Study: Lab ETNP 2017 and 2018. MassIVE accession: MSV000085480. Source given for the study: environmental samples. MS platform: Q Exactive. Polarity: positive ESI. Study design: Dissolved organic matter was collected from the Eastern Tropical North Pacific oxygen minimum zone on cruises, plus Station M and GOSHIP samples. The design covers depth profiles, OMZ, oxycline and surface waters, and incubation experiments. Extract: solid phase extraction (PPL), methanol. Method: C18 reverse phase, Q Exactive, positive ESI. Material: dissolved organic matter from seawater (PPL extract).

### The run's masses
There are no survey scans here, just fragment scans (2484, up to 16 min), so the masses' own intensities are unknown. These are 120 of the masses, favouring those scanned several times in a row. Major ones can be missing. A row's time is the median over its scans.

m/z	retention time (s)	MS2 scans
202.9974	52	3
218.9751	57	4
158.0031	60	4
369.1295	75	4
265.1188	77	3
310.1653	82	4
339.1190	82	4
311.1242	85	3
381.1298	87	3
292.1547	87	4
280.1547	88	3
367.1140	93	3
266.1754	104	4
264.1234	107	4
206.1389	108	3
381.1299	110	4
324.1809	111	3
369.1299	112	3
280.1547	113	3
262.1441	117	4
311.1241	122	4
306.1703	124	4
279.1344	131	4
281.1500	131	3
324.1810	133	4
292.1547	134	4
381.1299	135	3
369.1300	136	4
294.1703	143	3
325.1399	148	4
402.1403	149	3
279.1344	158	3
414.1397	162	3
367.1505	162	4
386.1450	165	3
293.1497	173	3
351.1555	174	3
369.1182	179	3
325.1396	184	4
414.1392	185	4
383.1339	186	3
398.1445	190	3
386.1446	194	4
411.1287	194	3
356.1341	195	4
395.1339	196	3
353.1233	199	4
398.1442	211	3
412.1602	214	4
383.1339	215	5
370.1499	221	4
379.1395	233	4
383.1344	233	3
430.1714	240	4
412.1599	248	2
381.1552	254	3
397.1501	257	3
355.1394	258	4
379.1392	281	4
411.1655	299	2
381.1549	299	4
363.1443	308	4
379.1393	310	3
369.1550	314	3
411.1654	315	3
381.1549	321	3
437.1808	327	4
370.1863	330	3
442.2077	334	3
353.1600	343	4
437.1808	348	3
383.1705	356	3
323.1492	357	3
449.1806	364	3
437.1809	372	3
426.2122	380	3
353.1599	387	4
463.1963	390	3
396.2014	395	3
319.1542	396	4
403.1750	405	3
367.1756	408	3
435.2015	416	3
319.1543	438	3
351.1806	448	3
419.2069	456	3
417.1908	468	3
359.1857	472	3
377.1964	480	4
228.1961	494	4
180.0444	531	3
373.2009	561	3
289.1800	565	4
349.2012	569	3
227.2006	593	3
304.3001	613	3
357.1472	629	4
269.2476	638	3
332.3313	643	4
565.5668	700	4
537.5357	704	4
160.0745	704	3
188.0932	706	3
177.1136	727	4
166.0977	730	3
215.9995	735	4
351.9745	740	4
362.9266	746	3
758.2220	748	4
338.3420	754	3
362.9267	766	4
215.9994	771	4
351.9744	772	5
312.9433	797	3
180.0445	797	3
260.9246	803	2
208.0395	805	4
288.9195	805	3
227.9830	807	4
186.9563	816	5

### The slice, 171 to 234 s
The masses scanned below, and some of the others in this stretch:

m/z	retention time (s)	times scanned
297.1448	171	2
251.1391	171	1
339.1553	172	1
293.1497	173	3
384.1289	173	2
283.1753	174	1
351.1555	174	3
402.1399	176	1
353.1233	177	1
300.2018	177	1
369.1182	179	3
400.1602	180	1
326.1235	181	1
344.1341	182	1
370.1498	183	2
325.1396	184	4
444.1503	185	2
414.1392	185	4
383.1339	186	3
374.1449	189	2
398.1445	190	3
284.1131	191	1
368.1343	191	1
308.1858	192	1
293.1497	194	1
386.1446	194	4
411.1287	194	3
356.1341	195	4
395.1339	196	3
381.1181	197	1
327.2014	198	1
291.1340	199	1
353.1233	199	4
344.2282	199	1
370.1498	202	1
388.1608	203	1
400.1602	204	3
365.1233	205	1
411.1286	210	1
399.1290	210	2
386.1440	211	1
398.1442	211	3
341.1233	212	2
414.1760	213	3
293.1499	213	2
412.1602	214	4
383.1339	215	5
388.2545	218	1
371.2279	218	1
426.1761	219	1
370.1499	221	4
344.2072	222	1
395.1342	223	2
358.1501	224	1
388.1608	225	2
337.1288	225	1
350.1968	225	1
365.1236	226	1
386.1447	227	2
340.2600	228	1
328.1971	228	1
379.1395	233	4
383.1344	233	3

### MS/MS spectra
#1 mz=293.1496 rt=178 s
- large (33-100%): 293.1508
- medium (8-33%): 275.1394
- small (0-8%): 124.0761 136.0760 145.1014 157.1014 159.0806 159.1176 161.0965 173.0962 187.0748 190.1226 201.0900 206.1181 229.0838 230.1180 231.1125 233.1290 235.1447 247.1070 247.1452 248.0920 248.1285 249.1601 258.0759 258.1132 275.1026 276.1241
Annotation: Composition C15H21N2O4+; not identified further.
Peak formulas, by exact mass: m/z 124.0761 C7H10NO+ (loss of C8H11NO3); m/z 136.0760 C8H10NO+ (loss of C7H11NO3); m/z 145.1014 C11H13+ (loss of C4H8N2O4); m/z 157.1014 C12H13+ (loss of C3H8N2O4); m/z 159.0806 C11H11O+ (loss of C4H10N2O3); m/z 159.1176 C12H15+ (loss of C3H6N2O4); m/z 161.0965 C11H13O+ (loss of C4H8N2O3); m/z 173.0962 C12H13O+ (loss of C3H8N2O3); m/z 187.0748 C12H11O2+ (loss of C3H10N2O2); m/z 190.1226 C12H16NO+ (loss of C3H5NO3); m/z 206.1181 C12H16NO2+ (loss of C3H5NO2); m/z 230.1180 C14H16NO2+ (loss of CH5NO2); m/z 231.1125 C13H15N2O2+ (loss of C2H6O2); m/z 233.1290 C13H17N2O2+ (loss of C2H4O2); m/z 235.1447 C13H19N2O2+ (loss of C2H2O2); m/z 247.1452 C14H19N2O2+ (loss of CH2O2); m/z 248.0920 C13H14NO4+ (loss of C2H7N); m/z 248.1285 C14H18NO3+ (loss of CH3NO); m/z 249.1601 C14H21N2O2+ (loss of CO2); m/z 258.1132 C15H16NO3+ (loss of H2O + NH3); m/z 275.1394 C15H19N2O3+ (loss of H2O); m/z 276.1241 C15H18NO4+ (loss of NH3); m/z 293.1508 C15H21N2O4+ (precursor)

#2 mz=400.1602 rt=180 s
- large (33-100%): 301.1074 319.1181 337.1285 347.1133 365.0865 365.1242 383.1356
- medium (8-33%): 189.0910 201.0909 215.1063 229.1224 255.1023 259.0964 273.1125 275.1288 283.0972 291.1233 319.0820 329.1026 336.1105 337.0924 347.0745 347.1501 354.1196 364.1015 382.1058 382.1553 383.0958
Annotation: C18H26NO9+; most likely C18H22O9 as [M+NH4]+. No structure assigned.
Peak formulas, by exact mass: m/z 189.0910 C12H13O2+; m/z 201.0909 C13H13O2+ (loss of C5H13NO7); m/z 215.1063 C14H15O2+ (loss of C4H11NO7); m/z 229.1224 C15H17O2+ (loss of C3H9NO7); m/z 255.1023 C16H15O3+; m/z 259.0964 C15H15O4+; m/z 273.1125 C16H17O4+; m/z 275.1288 C16H19O4+ (loss of C2H7NO5); m/z 283.0972 C17H15O4+; m/z 291.1233 C16H19O5+ (loss of C2H7NO4); m/z 301.1074 C17H17O5+; m/z 319.0820 C16H15O7+; m/z 319.1181 C17H19O6+; m/z 329.1026 C18H17O6+; m/z 337.0924 C16H17O8+; m/z 337.1285 C17H21O7+ (loss of CH5NO2); m/z 347.1133 C18H19O7+ (loss of 2 H2O + NH3); m/z 354.1196 C16H20NO8+ (loss of C2H6O); m/z 365.1242 C18H21O8+ (loss of H2O + NH3)

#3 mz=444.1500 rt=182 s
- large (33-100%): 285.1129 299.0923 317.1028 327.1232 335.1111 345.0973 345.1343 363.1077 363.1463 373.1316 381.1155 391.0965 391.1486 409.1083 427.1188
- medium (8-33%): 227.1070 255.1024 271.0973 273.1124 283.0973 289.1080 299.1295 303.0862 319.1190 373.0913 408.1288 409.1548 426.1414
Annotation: Composition C19H26NO11+; not identified further.
Peak formulas, by exact mass: m/z 227.1070 C15H15O2+; m/z 255.1024 C16H15O3+; m/z 271.0973 C16H15O4+; m/z 273.1124 C16H17O4+ (loss of C3H9NO7); m/z 283.0973 C17H15O4+; m/z 285.1129 C17H17O4+; m/z 289.1080 C16H17O5+ (loss of C3H9NO6); m/z 299.0923 C17H15O5+; m/z 303.0862 C16H15O6+; m/z 317.1028 C17H17O6+; m/z 345.0973 C18H17O7+; m/z 363.1077 C18H19O8+; m/z 373.0913 C19H17O8+; m/z 391.1486 C16H25NO10+•; m/z 408.1288 C19H22NO9+ (loss of 2 H2O)

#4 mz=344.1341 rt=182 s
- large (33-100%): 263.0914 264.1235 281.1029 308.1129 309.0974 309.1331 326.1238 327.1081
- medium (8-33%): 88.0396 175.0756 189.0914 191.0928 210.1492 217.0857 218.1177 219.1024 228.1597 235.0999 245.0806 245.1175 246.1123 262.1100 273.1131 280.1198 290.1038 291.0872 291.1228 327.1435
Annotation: Composition C15H22NO8+; not identified further.
Peak formulas, by exact mass: m/z 88.0396 C3H6NO2+; m/z 175.0756 C11H11O2+ (loss of C4H11NO6); m/z 189.0914 C12H13O2+ (loss of C3H9NO6); m/z 210.1492 C12H20NO2+ (loss of C3H2O6); m/z 217.0857 C13H13O3+; m/z 218.1177 C13H16NO2+ (loss of C2H6O6); m/z 219.1024 C13H15O3+ (loss of C2H7NO5); m/z 228.1597 C12H22NO3+ (loss of C3O5); m/z 245.0806 C14H13O4+; m/z 246.1123 C14H16NO3+; m/z 263.0914 C14H15O5+; m/z 264.1235 C14H18NO4+ (loss of CH4O4); m/z 281.1029 C14H17O6+ (loss of CH5NO2); m/z 291.0872 C15H15O6+ (loss of 2 H2O + NH3); m/z 308.1129 C15H18NO6+ (loss of 2 H2O); m/z 309.0974 C15H17O7+ (loss of H2O + NH3); m/z 326.1238 C15H20NO7+ (loss of H2O); m/z 327.1081 C15H19O8+ (loss of NH3)

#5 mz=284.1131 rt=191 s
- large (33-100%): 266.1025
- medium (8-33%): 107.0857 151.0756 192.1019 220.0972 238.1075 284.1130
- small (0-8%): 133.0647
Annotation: C13H18NO6+; most likely C13H17NO6 as [M+H]+. No structure assigned.
Peak formulas, by exact mass: m/z 107.0857 C8H11+ (loss of C5H7NO6); m/z 133.0647 C9H9O+ (loss of C4H9NO5); m/z 151.0756 C9H11O2+ (loss of C4H7NO4); m/z 192.1019 C11H14NO2+ (loss of C2H4O4); m/z 220.0972 C12H14NO3+ (loss of CH2O2 + H2O); m/z 238.1075 C12H16NO4+ (loss of CH2O2); m/z 266.1025 C13H16NO5+ (loss of H2O); m/z 284.1130 C13H18NO6+ (precursor)

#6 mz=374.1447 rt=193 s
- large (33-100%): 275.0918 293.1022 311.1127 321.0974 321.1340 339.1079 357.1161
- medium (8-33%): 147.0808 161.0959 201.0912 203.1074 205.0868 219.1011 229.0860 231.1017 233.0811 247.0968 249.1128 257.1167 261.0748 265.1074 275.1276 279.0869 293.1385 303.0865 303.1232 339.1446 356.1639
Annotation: C16H24NO9+; most likely C16H20O9 as [M+NH4]+. No structure assigned.
Peak formulas, by exact mass: m/z 147.0808 C10H11O+; m/z 161.0959 C11H13O+; m/z 201.0912 C13H13O2+; m/z 203.1074 C13H15O2+ (loss of C3H9NO7); m/z 205.0868 C12H13O3+ (loss of C4H11NO6); m/z 219.1011 C13H15O3+ (loss of C3H9NO6); m/z 229.0860 C14H13O3+; m/z 231.1017 C14H15O3+; m/z 233.0811 C13H13O4+; m/z 247.0968 C14H15O4+; m/z 249.1128 C14H17O4+ (loss of C2H7NO5); m/z 265.1074 C14H17O5+ (loss of C2H7NO4); m/z 275.0918 C15H15O5+; m/z 279.0869 C14H15O6+; m/z 293.1022 C15H17O6+; m/z 303.0865 C16H15O6+; m/z 311.1127 C15H19O7+ (loss of CH5NO2); m/z 321.0974 C16H17O7+ (loss of 2 H2O + NH3); m/z 339.1079 C16H19O8+ (loss of H2O + NH3)

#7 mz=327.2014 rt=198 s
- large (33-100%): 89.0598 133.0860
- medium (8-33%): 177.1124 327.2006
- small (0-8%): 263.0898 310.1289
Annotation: [M+H]+ of C14H30O8; probably heptaethylene glycol, OCCOCCOCCOCCOCCOCCOCCO or a near isomer.
Chance of each structure for C14H30O8 [M+H]+: 0.14 heptaethylene glycol, OCCOCCOCCOCCOCCOCCOCCO; 0.86 not listed
Peak formulas, by exact mass: m/z 89.0598 C4H9O2+; m/z 133.0860 C6H13O3+ (loss of C8H18O5); m/z 177.1124 C8H17O4+ (loss of C6H14O4); m/z 327.2006 C14H31O8+ (precursor)

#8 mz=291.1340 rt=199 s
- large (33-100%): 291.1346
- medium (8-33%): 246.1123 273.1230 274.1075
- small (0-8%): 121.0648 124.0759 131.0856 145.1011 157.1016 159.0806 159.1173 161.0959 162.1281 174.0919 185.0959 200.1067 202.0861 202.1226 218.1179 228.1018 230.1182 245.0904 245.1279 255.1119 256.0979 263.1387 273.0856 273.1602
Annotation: Composition C15H19N2O4+; not identified further.
Peak formulas, by exact mass: m/z 121.0648 C8H9O+ (loss of C7H10N2O3); m/z 124.0759 C7H10NO+ (loss of C8H9NO3); m/z 131.0856 C10H11+ (loss of C5H8N2O4); m/z 145.1011 C11H13+ (loss of C4H6N2O4); m/z 157.1016 C12H13+ (loss of C3H6N2O4); m/z 159.0806 C11H11O+ (loss of C4H8N2O3); m/z 159.1173 C12H15+ (loss of C3H4N2O4); m/z 161.0959 C11H13O+ (loss of C4H6N2O3); m/z 162.1281 C11H16N+ (loss of C4H3NO4); m/z 174.0919 C11H12NO+ (loss of C4H7NO3); m/z 185.0959 C13H13O+ (loss of C2H6N2O3); m/z 200.1067 C13H14NO+ (loss of C2H5NO3); m/z 202.0861 C12H12NO2+ (loss of C3H7NO2); m/z 202.1226 C13H16NO+ (loss of C2H3NO3); m/z 218.1179 C13H16NO2+ (loss of C2H3NO2); m/z 228.1018 C14H14NO2+ (loss of CH5NO2); m/z 230.1182 C14H16NO2+ (loss of CH3NO2); m/z 245.1279 C14H17N2O2+ (loss of CH2O2); m/z 246.1123 C14H16NO3+ (loss of CH3NO); m/z 256.0979 C15H14NO3+ (loss of H2O + NH3); m/z 263.1387 C14H19N2O3+ (loss of CO); m/z 273.1230 C15H17N2O3+ (loss of H2O); m/z 274.1075 C15H16NO4+ (loss of NH3); m/z 291.1346 C15H19N2O4+ (precursor)

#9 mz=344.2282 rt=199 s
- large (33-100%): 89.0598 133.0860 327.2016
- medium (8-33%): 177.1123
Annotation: Appears at about the same time as scan 7, and the two masses fit one molecule, C14H30O8, as [M+H]+ there and [M+NH4]+ here. Best structure, with high confidence: heptaethylene glycol, OCCOCCOCCOCCOCCOCCOCCO (C14H30O8, [M+NH4]+). Likely class: Organooxygen compounds.
Chance of each structure for C14H30O8 [M+NH4]+: 0.96 heptaethylene glycol, OCCOCCOCCOCCOCCOCCOCCO; 0.04 not listed
Peak formulas, by exact mass: m/z 89.0598 C4H9O2+ from *CCOCCO; m/z 133.0860 C6H13O3+ from *CCOCCOCCO; m/z 177.1123 C8H17O4+ from *CCOCCOCCOCCO; m/z 327.2016 C14H31O8+ (loss of NH3)

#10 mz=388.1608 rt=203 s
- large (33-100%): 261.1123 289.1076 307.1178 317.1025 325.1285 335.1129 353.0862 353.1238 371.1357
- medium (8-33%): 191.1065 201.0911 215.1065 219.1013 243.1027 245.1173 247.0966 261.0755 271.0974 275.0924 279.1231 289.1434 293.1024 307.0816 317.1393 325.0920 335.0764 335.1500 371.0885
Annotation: C17H26NO9+; most likely C17H22O9 as [M+NH4]+. No structure assigned. Likely class: Prenol lipids.
Peak formulas, by exact mass: m/z 191.1065 C12H15O2+ (loss of C5H11NO7); m/z 201.0911 C13H13O2+; m/z 215.1065 C14H15O2+; m/z 219.1013 C13H15O3+ (loss of C4H11NO6); m/z 243.1027 C15H15O3+; m/z 245.1173 C15H17O3+; m/z 247.0966 C14H15O4+; m/z 261.0755 C14H13O5+; m/z 261.1123 C15H17O4+; m/z 271.0974 C16H15O4+; m/z 275.0924 C15H15O5+; m/z 279.1231 C15H19O5+ (loss of C2H7NO4); m/z 289.1076 C16H17O5+; m/z 293.1024 C15H17O6+; m/z 307.0816 C15H15O7+; m/z 307.1178 C16H19O6+; m/z 317.1025 C17H17O6+; m/z 325.0920 C15H17O8+; m/z 325.1285 C16H21O7+ (loss of CH5NO2); m/z 335.1129 C17H19O7+ (loss of 2 H2O + NH3); m/z 353.1238 C17H21O8+ (loss of H2O + NH3)

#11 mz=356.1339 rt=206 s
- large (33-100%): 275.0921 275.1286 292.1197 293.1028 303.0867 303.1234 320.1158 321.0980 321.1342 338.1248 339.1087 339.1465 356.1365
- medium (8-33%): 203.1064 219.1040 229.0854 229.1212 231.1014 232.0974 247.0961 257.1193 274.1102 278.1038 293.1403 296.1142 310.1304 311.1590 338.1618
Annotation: Composition C16H22NO8+; not identified further.
Peak formulas, by exact mass: m/z 203.1064 C13H15O2+ (loss of C3H7NO6); m/z 229.0854 C14H13O3+; m/z 231.1014 C14H15O3+ (loss of C2H7NO5); m/z 232.0974 C13H14NO3+ (loss of C3H8O5); m/z 247.0961 C14H15O4+ (loss of C2H7NO4); m/z 275.0921 C15H15O5+; m/z 293.1028 C15H17O6+ (loss of CH5NO2); m/z 296.1142 C14H18NO6+ (loss of C2H4O2); m/z 303.0867 C16H15O6+ (loss of 2 H2O + NH3); m/z 321.0980 C16H17O7+ (loss of H2O + NH3); m/z 338.1248 C16H20NO7+ (loss of H2O); m/z 339.1087 C16H19O8+ (loss of NH3); m/z 356.1365 C16H22NO8+ (precursor)

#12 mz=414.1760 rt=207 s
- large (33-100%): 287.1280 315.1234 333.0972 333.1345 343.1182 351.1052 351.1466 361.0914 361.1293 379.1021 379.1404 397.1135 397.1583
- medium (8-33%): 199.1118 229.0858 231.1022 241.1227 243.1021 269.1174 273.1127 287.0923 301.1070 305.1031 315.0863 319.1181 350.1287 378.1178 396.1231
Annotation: C19H28NO9+; most likely C19H24O9 as [M+NH4]+. No structure assigned.
Peak formulas, by exact mass: m/z 199.1118 C14H15O+; m/z 231.1022 C14H15O3+ (loss of C5H13NO6); m/z 241.1227 C16H17O2+; m/z 269.1174 C17H17O3+; m/z 273.1127 C16H17O4+; m/z 287.0923 C16H15O5+; m/z 287.1280 C17H19O4+; m/z 301.1070 C17H17O5+; m/z 305.1031 C16H17O6+; m/z 315.0863 C17H15O6+; m/z 315.1234 C18H19O5+; m/z 319.1181 C17H19O6+; m/z 333.0972 C17H17O7+; m/z 333.1345 C18H21O6+; m/z 343.1182 C19H19O6+; m/z 361.1293 C19H21O7+ (loss of 2 H2O + NH3); m/z 379.1404 C19H23O8+ (loss of H2O + NH3)

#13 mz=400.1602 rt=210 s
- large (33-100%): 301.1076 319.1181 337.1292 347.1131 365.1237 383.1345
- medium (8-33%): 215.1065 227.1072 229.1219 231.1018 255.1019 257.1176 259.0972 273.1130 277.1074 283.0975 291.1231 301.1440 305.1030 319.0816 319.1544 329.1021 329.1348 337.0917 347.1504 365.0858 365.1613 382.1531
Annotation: Composition C18H26NO9+; not identified further.
Peak formulas, by exact mass: m/z 215.1065 C14H15O2+ (loss of C4H11NO7); m/z 227.1072 C15H15O2+; m/z 229.1219 C15H17O2+ (loss of C3H9NO7); m/z 231.1018 C14H15O3+ (loss of C4H11NO6); m/z 255.1019 C16H15O3+; m/z 257.1176 C16H17O3+; m/z 259.0972 C15H15O4+; m/z 273.1130 C16H17O4+; m/z 277.1074 C15H17O5+ (loss of C3H9NO4); m/z 283.0975 C17H15O4+; m/z 291.1231 C16H19O5+ (loss of C2H7NO4); m/z 301.1076 C17H17O5+; m/z 305.1030 C16H17O6+; m/z 319.0816 C16H15O7+; m/z 319.1181 C17H19O6+; m/z 329.1021 C18H17O6+; m/z 337.0917 C16H17O8+; m/z 337.1292 C17H21O7+ (loss of CH5NO2); m/z 347.1131 C18H19O7+ (loss of 2 H2O + NH3); m/z 365.1237 C18H21O8+ (loss of H2O + NH3); m/z 383.1345 C18H23O9+ (loss of NH3)

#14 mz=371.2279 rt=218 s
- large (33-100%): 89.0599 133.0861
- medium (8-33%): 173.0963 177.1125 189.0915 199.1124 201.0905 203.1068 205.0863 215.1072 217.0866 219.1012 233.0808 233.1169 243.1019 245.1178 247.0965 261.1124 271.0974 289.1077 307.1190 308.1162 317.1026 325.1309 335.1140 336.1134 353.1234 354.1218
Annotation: [M+H]+ of C16H34O9; probably Octaethylene glycol, OCCOCCOCCOCCOCCOCCOCCOCCO or a near isomer. Some main peaks are unassigned, so the spectrum may be mixed.

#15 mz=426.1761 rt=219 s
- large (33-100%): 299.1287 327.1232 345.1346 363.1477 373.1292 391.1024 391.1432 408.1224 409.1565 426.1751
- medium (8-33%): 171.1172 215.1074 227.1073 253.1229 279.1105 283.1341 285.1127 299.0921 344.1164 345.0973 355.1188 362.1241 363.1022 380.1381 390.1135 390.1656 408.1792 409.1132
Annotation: Composition C20H28NO9+; not identified further.
Peak formulas, by exact mass: m/z 171.1172 C13H15+; m/z 215.1074 C14H15O2+; m/z 227.1073 C15H15O2+ (loss of C5H13NO7); m/z 253.1229 C17H17O2+; m/z 279.1105 C14H17NO5+•; m/z 283.1341 C18H19O3+; m/z 285.1127 C17H17O4+; m/z 299.0921 C17H15O5+; m/z 299.1287 C18H19O4+; m/z 327.1232 C19H19O5+; m/z 345.0973 C18H17O7+; m/z 345.1346 C19H21O6+; m/z 355.1188 C20H19O6+; m/z 362.1241 C18H20NO7+; m/z 373.1292 C20H21O7+ (loss of 2 H2O + NH3); m/z 426.1751 C20H28NO9+ (precursor)

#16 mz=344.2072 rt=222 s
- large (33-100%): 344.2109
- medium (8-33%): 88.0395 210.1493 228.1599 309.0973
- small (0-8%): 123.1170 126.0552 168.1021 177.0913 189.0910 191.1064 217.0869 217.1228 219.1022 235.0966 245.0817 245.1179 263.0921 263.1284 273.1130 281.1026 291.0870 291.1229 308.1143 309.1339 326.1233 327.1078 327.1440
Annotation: Probably not a sample metabolite as such: calcium adduct ion, CaC12H33N4O3Na+.

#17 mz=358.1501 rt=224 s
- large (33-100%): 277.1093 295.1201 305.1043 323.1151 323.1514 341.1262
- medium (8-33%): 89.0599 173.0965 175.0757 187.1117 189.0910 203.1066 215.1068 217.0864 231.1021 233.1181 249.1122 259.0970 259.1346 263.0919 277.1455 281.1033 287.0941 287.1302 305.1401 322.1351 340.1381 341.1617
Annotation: Composition C16H24NO8+; not identified further. A better scan would help confirm this.

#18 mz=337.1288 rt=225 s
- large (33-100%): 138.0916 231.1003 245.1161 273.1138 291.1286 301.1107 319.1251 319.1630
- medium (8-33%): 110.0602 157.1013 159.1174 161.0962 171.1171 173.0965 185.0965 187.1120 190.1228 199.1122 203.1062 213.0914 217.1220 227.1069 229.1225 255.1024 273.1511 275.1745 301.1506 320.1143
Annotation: Losses from the precursor: CH2O2 + H2O to 273.1138, C6H8O6 to 161.0962. By mass alone: 171.1171 C13H15+, 159.1174 C12H15+, 157.1013 C12H13+, 138.0916 C8H12NO+, 110.0602 C6H8NO+. No confident formula. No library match.

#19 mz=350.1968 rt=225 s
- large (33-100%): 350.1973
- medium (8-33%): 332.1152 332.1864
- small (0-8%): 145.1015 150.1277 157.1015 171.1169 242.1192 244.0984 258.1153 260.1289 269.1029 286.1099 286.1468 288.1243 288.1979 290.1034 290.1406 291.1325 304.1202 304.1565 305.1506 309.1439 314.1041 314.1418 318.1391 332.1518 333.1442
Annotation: Best ion formula, uncertain: C19H28NO5+. Another ion of the same compound would help confirm this.

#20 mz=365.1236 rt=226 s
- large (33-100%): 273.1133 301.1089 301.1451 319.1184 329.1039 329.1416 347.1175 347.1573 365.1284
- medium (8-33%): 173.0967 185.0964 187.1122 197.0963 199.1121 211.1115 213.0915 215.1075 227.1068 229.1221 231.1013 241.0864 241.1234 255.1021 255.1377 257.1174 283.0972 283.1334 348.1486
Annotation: Best ion formula, uncertain: C18H21O8+.
Peak formulas, by exact mass: m/z 173.0967 C12H13O+ (loss of C6H8O7); m/z 185.0964 C13H13O+ (loss of C5H8O7); m/z 187.1122 C13H15O+ (loss of C5H6O7); m/z 197.0963 C14H13O+ (loss of C4H8O7); m/z 199.1121 C14H15O+ (loss of C4H6O7); m/z 211.1115 C15H15O+ (loss of C3H6O7); m/z 213.0915 C14H13O2+ (loss of C4H8O6); m/z 215.1075 C14H15O2+ (loss of C4H6O6); m/z 227.1068 C15H15O2+ (loss of C3H6O6); m/z 229.1221 C15H17O2+ (loss of C3H4O6); m/z 231.1013 C14H15O3+ (loss of C4H6O5); m/z 241.0864 C15H13O3+ (loss of C3H8O5); m/z 241.1234 C16H17O2+ (loss of C2H4O6); m/z 255.1021 C16H15O3+ (loss of C2H6O5); m/z 257.1174 C16H17O3+ (loss of C2H4O5); m/z 273.1133 C16H17O4+ (loss of C2H4O4); m/z 283.0972 C17H15O4+; m/z 319.1184 C17H19O6+ (loss of CH2O2)

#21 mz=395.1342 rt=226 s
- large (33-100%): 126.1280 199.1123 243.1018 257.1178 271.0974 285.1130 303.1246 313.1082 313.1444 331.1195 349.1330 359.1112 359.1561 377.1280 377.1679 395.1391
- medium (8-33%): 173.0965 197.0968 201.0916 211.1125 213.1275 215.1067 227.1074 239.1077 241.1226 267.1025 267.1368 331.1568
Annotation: Losses from the precursor: CH2O2 + H2O to 331.1195. By mass alone: 126.1280 C8H16N+. No confident formula. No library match.

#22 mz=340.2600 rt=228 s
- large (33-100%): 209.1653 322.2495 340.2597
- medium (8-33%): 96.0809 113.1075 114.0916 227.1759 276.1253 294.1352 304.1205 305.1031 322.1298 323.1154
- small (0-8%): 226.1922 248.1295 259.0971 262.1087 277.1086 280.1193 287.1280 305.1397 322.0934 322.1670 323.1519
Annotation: Tentatively O=C1CCCCCNC(=O)CCCCCNC(=O)CCCCCN1 (C18H33N3O3, [M+H]+). Likely class: Lactams.
Chance of each structure: 0.67 O=C1CCCCCNC(=O)CCCCCNC(=O)CCCCCN1 as [M+H]+; 0.03 6-[6-(6-aminohexanoylamino)hexanoylamino]hexanoic acid, NCCCCCC(=O)NCCCCCC(=O)NCCCCCC(=O)O as [M+H-H2O]+; 0.30 not listed
Peak formulas, by exact mass: m/z 96.0809 C6H10N+; m/z 113.1075 C6H13N2+; m/z 114.0916 C6H12NO+; m/z 209.1653 C12H21N2O+ (loss of C6H13NO2); m/z 226.1922 C12H24N3O+ (loss of C6H10O2); m/z 227.1759 C12H23N2O2+ (loss of C6H11NO); m/z 322.2495 C18H32N3O2+ (loss of H2O); m/z 340.2597 C18H34N3O3+ (precursor)

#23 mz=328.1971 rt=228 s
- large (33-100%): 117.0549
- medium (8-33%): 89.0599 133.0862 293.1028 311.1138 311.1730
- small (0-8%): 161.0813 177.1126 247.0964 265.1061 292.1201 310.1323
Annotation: Tentatively COC(=O)COCCOCCOCCOCCOCCO or a related isomer (C13H26O8, [M+NH4]+).
Chance of each structure for C13H26O8 [M+NH4]+: 0.24 COC(=O)COCCOCCOCCOCCOCCO; 0.76 not listed
Peak formulas, by exact mass: m/z 89.0599 C4H9O2+; m/z 117.0549 C5H9O3+; m/z 133.0862 C6H13O3+ (loss of C7H17NO5); m/z 161.0813 C7H13O4+; m/z 177.1126 C8H17O4+ (loss of C5H13NO4)

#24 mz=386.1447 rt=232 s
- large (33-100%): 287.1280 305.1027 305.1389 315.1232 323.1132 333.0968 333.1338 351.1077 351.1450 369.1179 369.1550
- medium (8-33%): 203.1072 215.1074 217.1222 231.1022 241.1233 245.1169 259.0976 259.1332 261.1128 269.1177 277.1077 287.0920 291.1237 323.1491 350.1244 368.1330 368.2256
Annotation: Composition C17H24NO9+; not identified further.
Peak formulas, by exact mass: m/z 203.1072 C13H15O2+ (loss of C4H9NO7); m/z 215.1074 C14H15O2+ (loss of C3H9NO7); m/z 217.1222 C14H17O2+ (loss of C3H7NO7); m/z 231.1022 C14H15O3+ (loss of C3H9NO6); m/z 241.1233 C16H17O2+; m/z 245.1169 C15H17O3+ (loss of C2H7NO6); m/z 259.0976 C15H15O4+; m/z 259.1332 C16H19O3+ (loss of CH5NO6); m/z 261.1128 C15H17O4+ (loss of C2H7NO5); m/z 277.1077 C15H17O5+ (loss of C2H7NO4); m/z 287.0920 C16H15O5+; m/z 291.1237 C16H19O5+ (loss of CH5NO4); m/z 305.1027 C16H17O6+; m/z 323.1132 C16H19O7+ (loss of CH5NO2); m/z 333.0968 C17H17O7+ (loss of 2 H2O + NH3); m/z 350.1244 C17H20NO7+ (loss of 2 H2O); m/z 351.1077 C17H19O8+ (loss of H2O + NH3); m/z 369.1179 C17H21O9+ (loss of NH3)

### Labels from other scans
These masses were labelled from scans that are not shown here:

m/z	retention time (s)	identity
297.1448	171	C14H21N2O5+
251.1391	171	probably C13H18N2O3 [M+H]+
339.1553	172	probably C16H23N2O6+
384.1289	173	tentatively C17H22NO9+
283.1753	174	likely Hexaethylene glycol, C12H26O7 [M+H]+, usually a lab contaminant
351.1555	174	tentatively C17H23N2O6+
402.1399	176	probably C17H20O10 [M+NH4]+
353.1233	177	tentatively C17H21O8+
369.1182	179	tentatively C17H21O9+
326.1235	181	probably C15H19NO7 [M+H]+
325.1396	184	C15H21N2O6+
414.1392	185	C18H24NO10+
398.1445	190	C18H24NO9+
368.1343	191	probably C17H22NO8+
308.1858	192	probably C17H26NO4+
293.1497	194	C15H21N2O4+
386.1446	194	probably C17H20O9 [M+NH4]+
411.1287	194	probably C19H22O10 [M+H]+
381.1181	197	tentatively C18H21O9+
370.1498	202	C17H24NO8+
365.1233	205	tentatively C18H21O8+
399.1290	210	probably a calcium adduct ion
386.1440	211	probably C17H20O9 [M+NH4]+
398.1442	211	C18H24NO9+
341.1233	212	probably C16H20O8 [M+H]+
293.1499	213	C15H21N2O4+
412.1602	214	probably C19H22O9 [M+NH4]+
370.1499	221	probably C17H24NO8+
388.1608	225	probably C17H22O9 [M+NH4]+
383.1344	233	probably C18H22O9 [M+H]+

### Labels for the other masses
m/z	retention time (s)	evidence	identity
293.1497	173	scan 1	C15H21N2O4+
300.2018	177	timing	probably [M+NH4]+ of the molecule that gives 283.1753 (likely Hexaethylene glycol), usually a lab contaminant
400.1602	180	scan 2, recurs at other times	probably C18H22O9 [M+NH4]+ (perhaps background, or a peak's tail)
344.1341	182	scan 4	C15H22NO8+
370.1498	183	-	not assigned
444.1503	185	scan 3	C19H26NO11+
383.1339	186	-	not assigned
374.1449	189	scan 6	probably C16H20O9 [M+NH4]+
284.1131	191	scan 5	probably C13H17NO6 [M+H]+
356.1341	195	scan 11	C16H22NO8+
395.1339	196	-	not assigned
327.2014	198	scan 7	likely heptaethylene glycol or an isomer, C14H30O8 [M+H]+, usually a lab contaminant
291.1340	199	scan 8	C15H19N2O4+
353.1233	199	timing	probably [M+H-H2O]+ of the molecule that gives 388.1608 (C17H22O9)
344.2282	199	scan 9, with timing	probably [M+NH4]+ of the molecule that gives 327.2014 (likely heptaethylene glycol or an isomer), usually a lab contaminant
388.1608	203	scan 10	probably C17H22O9 [M+NH4]+
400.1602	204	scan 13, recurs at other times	C18H26NO9+ (perhaps background, or a peak's tail)
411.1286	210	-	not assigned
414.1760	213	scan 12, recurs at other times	probably C19H24O9 [M+NH4]+ (perhaps background, or a peak's tail)
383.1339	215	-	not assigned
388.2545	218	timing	probably [M+NH4]+ of the molecule that gives 371.2279 (likely Octaethylene glycol or an isomer), usually a lab contaminant
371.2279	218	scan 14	likely Octaethylene glycol or an isomer, C16H34O9 [M+H]+ (the spectrum may be mixed), usually a lab contaminant
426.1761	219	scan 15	C20H28NO9+
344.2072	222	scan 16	probably a calcium adduct ion
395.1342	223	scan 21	not assigned
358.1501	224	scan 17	probably C16H24NO8+
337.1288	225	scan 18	not assigned
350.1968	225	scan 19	tentatively C19H28NO5+
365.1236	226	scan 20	tentatively C18H21O8+
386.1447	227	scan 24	C17H24NO9+
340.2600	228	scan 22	tentatively O=C1CCCCCNC(=O)CCCCCNC(=O)CCCCCN1, C18H33N3O3 [M+H]+, usually a lab contaminant
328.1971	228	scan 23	tentatively COC(=O)COCCOCCOCCOCCOCCO or an isomer, C13H26O8 [M+NH4]+, usually a lab contaminant
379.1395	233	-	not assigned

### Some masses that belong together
- At 174 s, 2 masses probably come from one molecule, likely Hexaethylene glycol (C12H26O7), usually a lab contaminant: 283.1753 [M+H]+ and 300.2018 [M+NH4]+.
- At 198 s, 2 masses probably come from one molecule, likely heptaethylene glycol or an isomer (C14H30O8), usually a lab contaminant: 327.2014 [M+H]+ and 344.2282 [M+NH4]+.
- At 203 s, 2 masses probably come from one molecule, C17H22O9: 388.1608 [M+NH4]+ and 353.1233 [M+H-H2O]+.
- At 218 s, 2 masses probably come from one molecule, likely Octaethylene glycol or an isomer (C16H34O9), usually a lab contaminant: 371.2279 [M+H]+ and 388.2545 [M+NH4]+.